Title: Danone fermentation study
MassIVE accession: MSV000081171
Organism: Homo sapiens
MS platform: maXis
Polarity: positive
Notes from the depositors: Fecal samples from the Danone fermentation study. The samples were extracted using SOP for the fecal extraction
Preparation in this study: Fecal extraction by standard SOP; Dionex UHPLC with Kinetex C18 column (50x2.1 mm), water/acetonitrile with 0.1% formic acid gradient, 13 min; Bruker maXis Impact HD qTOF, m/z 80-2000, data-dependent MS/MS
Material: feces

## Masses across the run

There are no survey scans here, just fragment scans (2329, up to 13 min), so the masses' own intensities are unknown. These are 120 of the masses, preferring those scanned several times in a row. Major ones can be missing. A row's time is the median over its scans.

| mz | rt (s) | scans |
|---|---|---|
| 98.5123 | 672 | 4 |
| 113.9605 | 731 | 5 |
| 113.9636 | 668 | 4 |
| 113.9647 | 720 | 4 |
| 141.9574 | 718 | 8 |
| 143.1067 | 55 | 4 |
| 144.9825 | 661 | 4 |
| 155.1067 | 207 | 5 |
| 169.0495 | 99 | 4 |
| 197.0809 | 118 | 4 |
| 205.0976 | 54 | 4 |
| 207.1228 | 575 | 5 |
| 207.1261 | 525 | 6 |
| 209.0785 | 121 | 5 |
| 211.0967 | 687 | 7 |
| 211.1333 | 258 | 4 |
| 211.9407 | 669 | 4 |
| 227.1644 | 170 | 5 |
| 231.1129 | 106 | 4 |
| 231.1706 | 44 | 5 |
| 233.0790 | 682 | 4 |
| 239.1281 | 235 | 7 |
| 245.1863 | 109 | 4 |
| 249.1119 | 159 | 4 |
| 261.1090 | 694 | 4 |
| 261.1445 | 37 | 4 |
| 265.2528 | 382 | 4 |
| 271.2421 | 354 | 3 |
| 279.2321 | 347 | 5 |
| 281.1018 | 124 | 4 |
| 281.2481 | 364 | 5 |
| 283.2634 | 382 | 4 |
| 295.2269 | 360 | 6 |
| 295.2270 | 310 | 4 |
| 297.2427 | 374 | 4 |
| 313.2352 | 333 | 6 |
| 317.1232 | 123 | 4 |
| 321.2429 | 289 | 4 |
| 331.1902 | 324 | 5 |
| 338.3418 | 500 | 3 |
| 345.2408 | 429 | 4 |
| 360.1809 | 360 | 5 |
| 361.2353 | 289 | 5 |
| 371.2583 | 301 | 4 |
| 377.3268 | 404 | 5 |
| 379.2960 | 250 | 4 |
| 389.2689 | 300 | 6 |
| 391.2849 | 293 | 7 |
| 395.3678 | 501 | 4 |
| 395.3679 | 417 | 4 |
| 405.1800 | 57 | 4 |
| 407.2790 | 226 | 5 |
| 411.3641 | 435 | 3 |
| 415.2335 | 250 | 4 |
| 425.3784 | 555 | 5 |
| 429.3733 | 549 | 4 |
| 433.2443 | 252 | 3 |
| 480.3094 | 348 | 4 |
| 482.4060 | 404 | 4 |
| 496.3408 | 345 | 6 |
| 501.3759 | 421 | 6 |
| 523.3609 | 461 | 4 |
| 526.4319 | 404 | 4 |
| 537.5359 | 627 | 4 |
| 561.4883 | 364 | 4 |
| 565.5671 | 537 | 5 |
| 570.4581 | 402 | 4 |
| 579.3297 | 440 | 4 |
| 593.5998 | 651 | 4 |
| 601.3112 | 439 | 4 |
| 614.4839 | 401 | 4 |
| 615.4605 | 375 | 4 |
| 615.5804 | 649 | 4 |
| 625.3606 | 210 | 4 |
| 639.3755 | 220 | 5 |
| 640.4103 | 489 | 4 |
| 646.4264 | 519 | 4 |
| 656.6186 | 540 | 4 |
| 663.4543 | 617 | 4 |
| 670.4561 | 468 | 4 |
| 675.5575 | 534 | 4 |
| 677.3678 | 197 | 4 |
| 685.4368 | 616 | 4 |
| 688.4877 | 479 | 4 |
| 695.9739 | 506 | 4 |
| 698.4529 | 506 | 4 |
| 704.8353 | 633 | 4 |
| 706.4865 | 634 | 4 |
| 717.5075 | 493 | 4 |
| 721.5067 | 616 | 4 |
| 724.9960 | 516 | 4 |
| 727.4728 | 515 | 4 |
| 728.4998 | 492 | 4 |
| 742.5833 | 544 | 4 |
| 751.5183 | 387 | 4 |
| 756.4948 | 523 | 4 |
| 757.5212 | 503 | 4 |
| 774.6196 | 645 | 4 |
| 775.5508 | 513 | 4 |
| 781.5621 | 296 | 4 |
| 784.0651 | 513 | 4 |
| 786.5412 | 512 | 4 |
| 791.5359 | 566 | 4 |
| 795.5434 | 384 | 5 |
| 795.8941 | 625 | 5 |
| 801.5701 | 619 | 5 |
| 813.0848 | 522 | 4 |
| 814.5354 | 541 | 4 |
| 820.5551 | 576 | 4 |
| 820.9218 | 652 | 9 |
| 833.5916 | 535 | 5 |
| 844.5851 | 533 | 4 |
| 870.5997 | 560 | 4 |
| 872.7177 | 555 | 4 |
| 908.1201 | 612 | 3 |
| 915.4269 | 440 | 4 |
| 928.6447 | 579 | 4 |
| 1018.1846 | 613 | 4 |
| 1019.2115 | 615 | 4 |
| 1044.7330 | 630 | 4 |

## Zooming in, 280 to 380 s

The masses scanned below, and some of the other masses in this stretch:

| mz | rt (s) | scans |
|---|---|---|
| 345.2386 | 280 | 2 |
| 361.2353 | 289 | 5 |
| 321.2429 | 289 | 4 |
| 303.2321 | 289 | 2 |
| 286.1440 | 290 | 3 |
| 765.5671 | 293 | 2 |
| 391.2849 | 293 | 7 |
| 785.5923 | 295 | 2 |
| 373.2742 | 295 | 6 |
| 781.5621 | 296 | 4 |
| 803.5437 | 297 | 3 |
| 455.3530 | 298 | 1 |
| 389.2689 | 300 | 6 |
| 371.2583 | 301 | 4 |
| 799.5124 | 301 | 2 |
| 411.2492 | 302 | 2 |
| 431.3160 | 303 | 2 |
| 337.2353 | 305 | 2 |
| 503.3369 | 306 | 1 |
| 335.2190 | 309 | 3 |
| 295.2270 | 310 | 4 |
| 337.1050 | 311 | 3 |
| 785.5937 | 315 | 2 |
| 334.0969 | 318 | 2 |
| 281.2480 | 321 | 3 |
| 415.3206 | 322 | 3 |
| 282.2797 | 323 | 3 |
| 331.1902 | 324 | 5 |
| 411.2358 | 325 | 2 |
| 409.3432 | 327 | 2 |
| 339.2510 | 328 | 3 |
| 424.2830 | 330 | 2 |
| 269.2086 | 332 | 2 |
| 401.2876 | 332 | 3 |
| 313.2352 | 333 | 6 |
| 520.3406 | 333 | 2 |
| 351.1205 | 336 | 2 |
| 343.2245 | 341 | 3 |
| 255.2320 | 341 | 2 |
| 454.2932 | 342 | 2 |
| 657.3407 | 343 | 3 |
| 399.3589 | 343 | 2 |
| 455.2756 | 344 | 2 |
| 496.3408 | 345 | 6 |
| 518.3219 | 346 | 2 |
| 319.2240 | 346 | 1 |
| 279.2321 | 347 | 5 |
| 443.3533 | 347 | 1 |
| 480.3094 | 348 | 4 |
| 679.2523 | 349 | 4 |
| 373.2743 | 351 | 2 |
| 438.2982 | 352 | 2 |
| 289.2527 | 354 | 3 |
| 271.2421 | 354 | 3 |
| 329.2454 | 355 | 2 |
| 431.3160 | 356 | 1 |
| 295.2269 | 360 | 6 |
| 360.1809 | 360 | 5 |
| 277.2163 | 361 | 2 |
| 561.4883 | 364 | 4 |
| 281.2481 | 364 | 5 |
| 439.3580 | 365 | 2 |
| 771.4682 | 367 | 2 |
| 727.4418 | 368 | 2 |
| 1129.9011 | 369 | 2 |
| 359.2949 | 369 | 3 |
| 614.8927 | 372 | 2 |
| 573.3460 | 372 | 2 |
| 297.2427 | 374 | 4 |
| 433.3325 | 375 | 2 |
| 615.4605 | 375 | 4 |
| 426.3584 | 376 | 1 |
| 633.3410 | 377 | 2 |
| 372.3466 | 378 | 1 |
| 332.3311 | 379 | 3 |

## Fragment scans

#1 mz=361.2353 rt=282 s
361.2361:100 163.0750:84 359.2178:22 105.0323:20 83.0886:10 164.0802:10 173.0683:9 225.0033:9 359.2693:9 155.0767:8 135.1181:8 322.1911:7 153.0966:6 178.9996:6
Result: Tentative composition C20H34NaO4+. A better scan would help confirm this.

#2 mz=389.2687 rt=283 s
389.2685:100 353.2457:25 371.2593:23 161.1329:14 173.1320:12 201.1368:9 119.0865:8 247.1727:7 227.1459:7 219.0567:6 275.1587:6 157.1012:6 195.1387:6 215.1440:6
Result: Composition C24H37O4+; not identified further.

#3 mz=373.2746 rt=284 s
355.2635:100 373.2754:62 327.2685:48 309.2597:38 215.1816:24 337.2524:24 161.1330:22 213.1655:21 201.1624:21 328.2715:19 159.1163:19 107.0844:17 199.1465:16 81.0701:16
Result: Composition C24H37O3+; not identified further.

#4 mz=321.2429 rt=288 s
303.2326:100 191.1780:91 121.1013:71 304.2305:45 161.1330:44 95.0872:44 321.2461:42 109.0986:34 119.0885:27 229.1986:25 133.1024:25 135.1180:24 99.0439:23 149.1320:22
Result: Tentative composition C20H33O3+. A better scan would help confirm this.

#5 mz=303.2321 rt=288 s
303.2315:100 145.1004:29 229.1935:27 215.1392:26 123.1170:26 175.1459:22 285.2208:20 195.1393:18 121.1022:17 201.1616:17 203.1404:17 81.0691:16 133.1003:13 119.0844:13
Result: Composition C20H31O2+; not identified further.

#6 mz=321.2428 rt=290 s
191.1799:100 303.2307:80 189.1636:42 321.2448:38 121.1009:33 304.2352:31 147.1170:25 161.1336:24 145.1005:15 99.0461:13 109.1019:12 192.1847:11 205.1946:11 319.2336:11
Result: Likely formula C20H32O3 ([M+H]+, ion C20H33O3+). (p = 0.77).
Assigned peaks: 109.1019: C8H13+ | 121.1009: C9H13+ | 145.1005: C11H13+ (C9H20O3 lost) | 147.1170: C11H15+ (C9H18O3 lost) | 189.1636: C14H21+ (C6H12O3 lost) | 191.1799: C14H23+ (C6H10O3 lost) | 205.1946: C15H25+ (C5H8O3 lost) | 321.2448: precursor

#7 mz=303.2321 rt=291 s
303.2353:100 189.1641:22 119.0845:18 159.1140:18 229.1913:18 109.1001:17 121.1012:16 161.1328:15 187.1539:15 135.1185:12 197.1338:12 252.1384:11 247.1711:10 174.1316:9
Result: Fragments with one fitting formula: 161.1328 C12H17+, 121.1012 C9H13+. Formula: undetermined. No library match.

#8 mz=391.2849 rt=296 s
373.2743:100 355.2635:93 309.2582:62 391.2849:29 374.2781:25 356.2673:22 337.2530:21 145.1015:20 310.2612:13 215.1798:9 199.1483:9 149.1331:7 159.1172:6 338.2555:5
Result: C24H38O4, seen as [M+H]+. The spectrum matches 12-Ketolithocholic acid, CC(CCC(=O)O)C1CCC2C3CCC4CC(O)CCC4(C)C3CC(=O)C12C (MSI level 2). (Lipids and lipid-like molecules / Steroids and steroid derivatives).
Assigned peaks: 145.1015: C11H13+ | 149.1331: C11H17+ | 199.1483: C15H19+ (C9H20O4 lost) | 215.1798: C16H23+ (C8H16O4 lost) | 309.2582: C23H33+ | 337.2530: C24H33O+ (3 H2O lost) | 355.2635: C24H35O2+ (2 H2O lost) | 373.2743: C24H37O3+ (H2O lost) | 391.2849: precursor

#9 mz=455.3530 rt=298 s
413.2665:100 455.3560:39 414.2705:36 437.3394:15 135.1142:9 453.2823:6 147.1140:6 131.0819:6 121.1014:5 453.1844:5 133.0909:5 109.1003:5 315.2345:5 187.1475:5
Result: Tentative composition C30H47O3+. Some main peaks are unassigned, so the spectrum may be mixed.

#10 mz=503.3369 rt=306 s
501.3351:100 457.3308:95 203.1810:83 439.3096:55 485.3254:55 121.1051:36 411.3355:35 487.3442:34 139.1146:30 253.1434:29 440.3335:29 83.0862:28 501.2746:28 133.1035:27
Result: Composition C30H47O6+; not identified further.

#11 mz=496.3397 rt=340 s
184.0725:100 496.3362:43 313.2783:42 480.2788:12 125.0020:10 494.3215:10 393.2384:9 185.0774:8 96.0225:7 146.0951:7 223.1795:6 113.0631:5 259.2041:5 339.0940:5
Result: Composition C24H51NO7P+; not identified further. (p = 0.99). Likely class: Glycerophospholipids.
Assigned peaks: 184.0725: C5H15NO4P+ | 496.3362: precursor

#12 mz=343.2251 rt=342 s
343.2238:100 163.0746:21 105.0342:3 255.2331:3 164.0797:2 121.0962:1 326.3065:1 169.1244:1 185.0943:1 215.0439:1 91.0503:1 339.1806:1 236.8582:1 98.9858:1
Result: Likely Grindelic acid, CC1=CCC2C(C)(C)CCCC2(C)C12CCC(C)(CC(=O)O)O2 (C20H32O3, [M+Na]+). A better scan would help confirm this. (p = 0.74).
Assigned peaks: 105.0342: C7H5O+ | 163.0746: C10H11O2+ (C10H21NaO lost) | 343.2238: precursor
Structure candidates for C20H32O3 [M+Na]+, most likely first: Grindelic acid, CC1=CCC2C(C)(C)CCCC2(C)C12CCC(C)(CC(=O)O)O2 (74%) | something else (26%)

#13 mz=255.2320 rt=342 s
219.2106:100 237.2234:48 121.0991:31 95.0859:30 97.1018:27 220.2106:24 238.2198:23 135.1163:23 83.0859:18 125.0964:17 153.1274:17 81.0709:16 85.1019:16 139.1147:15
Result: Composition C16H31O2+; not identified further. (p = 1.00).
Assigned peaks: 81.0709: C6H9+ (C10H22O2 lost) | 83.0859: C6H11+ (C10H20O2 lost) | 85.1019: C6H13+ (C10H18O2 lost) | 95.0859: C7H11+ (C9H20O2 lost) | 97.1018: C7H13+ (C9H18O2 lost) | 125.0964: C8H13O+ (C8H18O lost) | 135.1163: C10H15+ | 153.1274: C10H17O+ (C6H14O lost) | 219.2106: C16H27+ (2 H2O lost)

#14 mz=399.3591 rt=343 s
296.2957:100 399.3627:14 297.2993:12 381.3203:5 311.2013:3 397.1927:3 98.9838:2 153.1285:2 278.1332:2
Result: [M+H]+ of C23H46N2O3; probably pendecamaine, CCCCCCCCCCCCCCCC(=O)NCCC[N+](C)(C)CC(=O)[O-] or a near isomer. (p = 0.78). Likely class: Carboxylic acids and derivatives.
Assigned peaks: 296.2957: C19H38NO+ (C4H9NO2 lost) | 399.3627: precursor

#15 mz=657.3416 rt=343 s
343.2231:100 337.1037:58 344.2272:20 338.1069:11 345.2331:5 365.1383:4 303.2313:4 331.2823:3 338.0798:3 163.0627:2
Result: Tentative formulas, best first: C32H53N2O10S+ 0.10. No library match.

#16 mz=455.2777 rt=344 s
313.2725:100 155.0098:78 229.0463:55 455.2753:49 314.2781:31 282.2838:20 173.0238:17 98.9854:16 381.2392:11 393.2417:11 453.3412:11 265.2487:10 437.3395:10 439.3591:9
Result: Composition C21H44O8P+; not identified further.

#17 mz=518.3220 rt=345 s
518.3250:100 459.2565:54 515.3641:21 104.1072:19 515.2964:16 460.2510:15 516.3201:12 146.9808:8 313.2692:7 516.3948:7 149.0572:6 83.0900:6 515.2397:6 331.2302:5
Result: Fragments with one fitting formula: 104.1072 C5H14NO+. Possible markers: 104.1072 (choline). Formula: undetermined. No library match.

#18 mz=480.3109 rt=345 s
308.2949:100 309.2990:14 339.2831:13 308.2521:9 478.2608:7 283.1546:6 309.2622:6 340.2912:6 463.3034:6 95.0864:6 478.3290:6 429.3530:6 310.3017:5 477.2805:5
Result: A weak lead: LPE 18:1, C23H46NO7P, [M+H]+. A better scan would help confirm this. (p = 0.64).
Assigned peaks: 95.0864: C7H11+ | 308.2949: C20H38NO+ (C3H9O6P lost)

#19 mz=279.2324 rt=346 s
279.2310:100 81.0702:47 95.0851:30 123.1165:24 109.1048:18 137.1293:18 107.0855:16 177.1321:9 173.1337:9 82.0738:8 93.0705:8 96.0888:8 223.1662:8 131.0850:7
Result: Composition C18H31O2+; not identified further. A better scan would help confirm this. (p = 0.98).
Assigned peaks: 81.0702: C6H9+ (C12H22O2 lost) | 93.0705: C7H9+ (C11H22O2 lost) | 95.0851: C7H11+ (C11H20O2 lost) | 107.0855: C8H11+ (C10H20O2 lost) | 123.1165: C9H15+ (C9H16O2 lost) | 131.0850: C10H11+ | 279.2310: precursor

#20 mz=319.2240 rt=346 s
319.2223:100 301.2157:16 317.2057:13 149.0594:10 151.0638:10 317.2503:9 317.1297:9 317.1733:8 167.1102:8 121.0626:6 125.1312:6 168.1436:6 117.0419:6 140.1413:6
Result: Formula: undetermined. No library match.

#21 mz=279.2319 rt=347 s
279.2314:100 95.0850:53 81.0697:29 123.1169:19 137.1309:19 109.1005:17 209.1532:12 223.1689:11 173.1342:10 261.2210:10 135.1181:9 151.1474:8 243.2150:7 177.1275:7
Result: Likely the lipid FA 18:3 (C18H30O2, [M+H]+). (p = 0.81).
Assigned peaks: 81.0697: C6H9+ (C12H22O2 lost) | 95.0850: C7H11+ (C11H20O2 lost) | 109.1005: C8H13+ (C10H18O2 lost) | 123.1169: C9H15+ (C9H16O2 lost) | 151.1474: C11H19+ (C7H12O2 lost) | 177.1275: C12H17O+ (C6H14O lost) | 209.1532: C13H21O2+ (C5H10 lost) | 223.1689: C14H23O2+ (C4H8 lost) | 261.2210: C18H29O+ (H2O lost) | 279.2314: precursor

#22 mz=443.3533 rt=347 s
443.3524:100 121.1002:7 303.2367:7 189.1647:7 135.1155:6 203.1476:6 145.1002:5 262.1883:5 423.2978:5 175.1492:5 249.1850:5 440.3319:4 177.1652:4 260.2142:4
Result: Composition C29H47O3+; not identified further. A better scan would help confirm this.

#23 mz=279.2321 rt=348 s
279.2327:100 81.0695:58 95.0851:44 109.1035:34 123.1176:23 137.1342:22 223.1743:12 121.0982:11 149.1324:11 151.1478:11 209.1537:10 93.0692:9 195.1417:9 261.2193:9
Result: Likely the lipid FA 18:3 (C18H30O2, [M+H]+). (p = 0.81).
Assigned peaks: 81.0695: C6H9+ (C12H22O2 lost) | 93.0692: C7H9+ (C11H22O2 lost) | 95.0851: C7H11+ (C11H20O2 lost) | 123.1176: C9H15+ (C9H16O2 lost) | 149.1324: C11H17+ (C7H14O2 lost) | 151.1478: C11H19+ (C7H12O2 lost) | 209.1537: C13H21O2+ (C5H10 lost) | 279.2327: precursor

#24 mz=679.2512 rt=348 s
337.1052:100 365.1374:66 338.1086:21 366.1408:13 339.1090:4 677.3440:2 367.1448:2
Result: Tentative composition C38H40NaO10+. This ion alone may not settle the call. (p = 0.60).
Assigned peaks: 337.1052: C18H18NaO5+ | 365.1374: C22H21O5+

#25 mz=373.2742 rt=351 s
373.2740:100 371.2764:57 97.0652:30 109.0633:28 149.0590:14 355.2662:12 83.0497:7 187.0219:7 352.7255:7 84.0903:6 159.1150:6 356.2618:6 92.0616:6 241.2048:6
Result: Tentative composition C24H37O3+.

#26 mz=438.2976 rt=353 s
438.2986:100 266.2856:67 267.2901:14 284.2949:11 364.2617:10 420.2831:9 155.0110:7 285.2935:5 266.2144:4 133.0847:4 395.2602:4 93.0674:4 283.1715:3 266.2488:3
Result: Composition C21H45NO6P+; not identified further.

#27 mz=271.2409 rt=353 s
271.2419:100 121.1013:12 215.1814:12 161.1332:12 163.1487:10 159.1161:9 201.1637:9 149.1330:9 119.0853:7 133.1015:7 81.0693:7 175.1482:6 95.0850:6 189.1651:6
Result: Composition C20H31+; not identified further. (p = 1.00).
Assigned peaks: 81.0693: C6H9+ (C14H22 lost) | 95.0850: C7H11+ (C13H20 lost) | 119.0853: C9H11+ (C11H20 lost) | 121.1013: C9H13+ (C11H18 lost) | 133.1015: C10H13+ (C10H18 lost) | 149.1330: C11H17+ (C9H14 lost) | 159.1161: C12H15+ (C8H16 lost) | 161.1332: C12H17+ (C8H14 lost) | 163.1487: C12H19+ (C8H12 lost) | 175.1482: C13H19+ (C7H12 lost) | 201.1637: C15H21+ (C5H10 lost) | 271.2419: precursor

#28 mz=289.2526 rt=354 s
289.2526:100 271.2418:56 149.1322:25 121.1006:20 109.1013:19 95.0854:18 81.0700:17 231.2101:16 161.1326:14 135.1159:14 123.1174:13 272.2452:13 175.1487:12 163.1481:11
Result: Composition C20H33O+; not identified further. (p = 1.00). Likely class: Prenol lipids.
Assigned peaks: 81.0700: C6H9+ | 95.0854: C7H11+ (C13H22O lost) | 109.1013: C8H13+ (C12H20O lost) | 121.1006: C9H13+ (C11H20O lost) | 123.1174: C9H15+ (C11H18O lost) | 135.1159: C10H15+ (C10H18O lost) | 149.1322: C11H17+ (C9H16O lost) | 161.1326: C12H17+ (C8H16O lost) | 163.1481: C12H19+ (C8H14O lost) | 175.1487: C13H19+ (C7H14O lost) | 231.2101: C17H27+ (C3H6O lost) | 271.2418: C20H31+ (H2O lost) | 289.2526: precursor

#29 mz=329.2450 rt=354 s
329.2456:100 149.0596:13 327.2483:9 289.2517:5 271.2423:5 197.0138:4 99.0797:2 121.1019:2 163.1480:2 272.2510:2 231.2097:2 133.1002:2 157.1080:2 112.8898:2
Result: Tentative composition C20H34NaO2+.

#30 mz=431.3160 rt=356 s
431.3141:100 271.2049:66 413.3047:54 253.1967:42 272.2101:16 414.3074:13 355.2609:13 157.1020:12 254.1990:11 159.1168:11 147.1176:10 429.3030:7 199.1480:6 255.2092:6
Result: Composition C27H43O4+; not identified further. A better scan would help confirm this. (p = 0.97).
Assigned peaks: 147.1176: C11H15+ | 157.1020: C12H13+ | 159.1168: C12H15+ | 199.1480: C15H19+ | 271.2049: C19H27O+ (C8H16O3 lost) | 413.3047: C27H41O3+ (H2O lost) | 431.3141: precursor

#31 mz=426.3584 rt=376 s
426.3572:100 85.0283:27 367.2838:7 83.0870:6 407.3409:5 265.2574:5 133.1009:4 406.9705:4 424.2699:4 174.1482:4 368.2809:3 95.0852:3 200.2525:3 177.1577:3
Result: acylcarnitine; CAR 18:1; C25H47NO4; [M+H]+. The chain is known only by its carbons and double bonds.
Assigned peaks: 85.0283: C4H5O2+ | 95.0852: C7H11+ | 133.1009: C10H13+ | 174.1482: C9H20NO2+ | 367.2838: C22H39O4+ (C3H9N lost) | 368.2809: C21H38NO4+ (C4H10 lost) | 407.3409: C25H45NO3+• | 426.3572: precursor

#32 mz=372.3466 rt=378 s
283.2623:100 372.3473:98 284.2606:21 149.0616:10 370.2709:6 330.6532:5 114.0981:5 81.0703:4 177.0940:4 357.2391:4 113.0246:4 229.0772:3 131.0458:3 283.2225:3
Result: Tentative composition C22H46NO3+. (p = 0.53).
Assigned peaks: 283.2623: C18H35O2+ (C4H11NO lost) | 372.3473: precursor

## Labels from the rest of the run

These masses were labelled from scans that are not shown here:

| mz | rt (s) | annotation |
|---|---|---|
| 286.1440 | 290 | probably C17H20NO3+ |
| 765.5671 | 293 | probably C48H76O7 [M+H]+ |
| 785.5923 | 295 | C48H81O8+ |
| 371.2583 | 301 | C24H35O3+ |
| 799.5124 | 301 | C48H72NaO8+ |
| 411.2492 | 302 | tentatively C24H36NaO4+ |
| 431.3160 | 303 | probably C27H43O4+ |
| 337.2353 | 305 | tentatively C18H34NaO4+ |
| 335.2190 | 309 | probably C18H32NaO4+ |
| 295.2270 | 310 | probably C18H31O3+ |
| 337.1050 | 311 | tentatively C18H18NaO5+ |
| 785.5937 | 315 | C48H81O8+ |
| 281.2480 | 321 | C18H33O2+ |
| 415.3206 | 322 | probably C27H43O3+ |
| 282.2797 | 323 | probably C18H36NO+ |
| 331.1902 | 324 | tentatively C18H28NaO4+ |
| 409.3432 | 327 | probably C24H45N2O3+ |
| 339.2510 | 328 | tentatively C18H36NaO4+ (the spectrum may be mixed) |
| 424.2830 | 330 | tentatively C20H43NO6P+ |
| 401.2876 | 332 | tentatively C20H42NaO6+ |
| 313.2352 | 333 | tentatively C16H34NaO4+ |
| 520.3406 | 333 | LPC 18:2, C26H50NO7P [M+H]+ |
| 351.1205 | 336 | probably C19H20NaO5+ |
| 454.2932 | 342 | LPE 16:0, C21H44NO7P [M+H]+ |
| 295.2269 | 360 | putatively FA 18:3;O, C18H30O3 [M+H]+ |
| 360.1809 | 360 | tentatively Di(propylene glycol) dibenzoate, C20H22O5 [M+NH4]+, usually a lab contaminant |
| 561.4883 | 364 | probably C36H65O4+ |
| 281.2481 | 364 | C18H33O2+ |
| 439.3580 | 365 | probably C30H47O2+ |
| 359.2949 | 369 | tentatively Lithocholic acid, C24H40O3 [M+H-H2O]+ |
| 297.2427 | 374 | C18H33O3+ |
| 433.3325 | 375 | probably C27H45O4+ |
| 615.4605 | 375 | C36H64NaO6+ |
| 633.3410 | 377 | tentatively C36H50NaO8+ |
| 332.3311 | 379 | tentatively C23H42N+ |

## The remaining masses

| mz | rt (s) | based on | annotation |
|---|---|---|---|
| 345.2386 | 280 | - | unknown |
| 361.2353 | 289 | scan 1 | tentatively C20H34NaO4+ |
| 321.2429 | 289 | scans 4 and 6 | probably C20H32O3 [M+H]+ |
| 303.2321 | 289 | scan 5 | probably C20H31O2+ |
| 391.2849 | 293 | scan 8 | putatively 12-Ketolithocholic acid, C24H38O4 [M+H]+ |
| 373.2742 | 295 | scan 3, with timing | probably [M+H-H2O]+ of the molecule that gives 391.2849 (putatively 12-Ketolithocholic acid) |
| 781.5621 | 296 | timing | probably [2M+H]+ of the molecule that gives 391.2849 (putatively 12-Ketolithocholic acid) |
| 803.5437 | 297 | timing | probably [2M+Na]+ of the molecule that gives 391.2849 (putatively 12-Ketolithocholic acid) |
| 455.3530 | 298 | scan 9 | tentatively C30H47O3+ (the spectrum may be mixed) |
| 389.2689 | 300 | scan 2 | probably C24H37O4+ |
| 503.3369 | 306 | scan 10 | probably C30H47O6+ |
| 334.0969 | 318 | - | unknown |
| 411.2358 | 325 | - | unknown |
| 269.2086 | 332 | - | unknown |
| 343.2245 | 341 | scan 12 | likely Grindelic acid, C20H32O3 [M+Na]+ |
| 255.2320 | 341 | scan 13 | C16H31O2+ |
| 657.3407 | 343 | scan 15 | unknown |
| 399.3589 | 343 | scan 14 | likely pendecamaine or an isomer, C23H46N2O3 [M+H]+, usually a lab contaminant |
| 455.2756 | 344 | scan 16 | probably C21H44O8P+ |
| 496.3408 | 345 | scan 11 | C24H51NO7P+ |
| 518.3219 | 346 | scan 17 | unknown |
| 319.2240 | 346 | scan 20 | unknown |
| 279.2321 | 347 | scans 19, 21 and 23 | likely FA 18:3, C18H30O2 [M+H]+ |
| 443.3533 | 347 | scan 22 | probably C29H47O3+ |
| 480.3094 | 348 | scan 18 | tentatively LPE 18:1, C23H46NO7P [M+H]+ |
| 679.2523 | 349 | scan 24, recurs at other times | tentatively C38H40NaO10+ (perhaps background, or a peak's tail) |
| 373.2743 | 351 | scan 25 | tentatively C24H37O3+ |
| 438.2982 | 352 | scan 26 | probably C21H45NO6P+ |
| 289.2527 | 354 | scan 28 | C20H33O+ |
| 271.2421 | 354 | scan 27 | C20H31+ |
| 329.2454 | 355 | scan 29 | tentatively C20H34NaO2+ |
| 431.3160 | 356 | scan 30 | probably C27H43O4+ |
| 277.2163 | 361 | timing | probably [M+H-H2O]+ of the molecule that gives 295.2269 (putatively FA 18:3;O) |
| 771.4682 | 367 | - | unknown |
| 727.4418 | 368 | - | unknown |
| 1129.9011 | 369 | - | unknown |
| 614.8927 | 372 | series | likely a PEG-type polymer or detergent, in a series with steps of C2H4O |
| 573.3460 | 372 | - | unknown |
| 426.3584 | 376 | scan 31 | CAR 18:1, C25H47NO4 [M+H]+ |
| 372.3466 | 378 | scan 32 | tentatively C22H46NO3+ |

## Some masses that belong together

- At 293 s, 4 masses probably come from one molecule, putatively 12-Ketolithocholic acid (C24H38O4): 391.2849 [M+H]+, 373.2742 [M+H-H2O]+, 781.5621 [2M+H]+ and 803.5437 [2M+Na]+.
- At 360 s, 2 masses probably come from one molecule, putatively FA 18:3;O (C18H30O3): 295.2269 [M+H]+ and 277.2163 [M+H-H2O]+.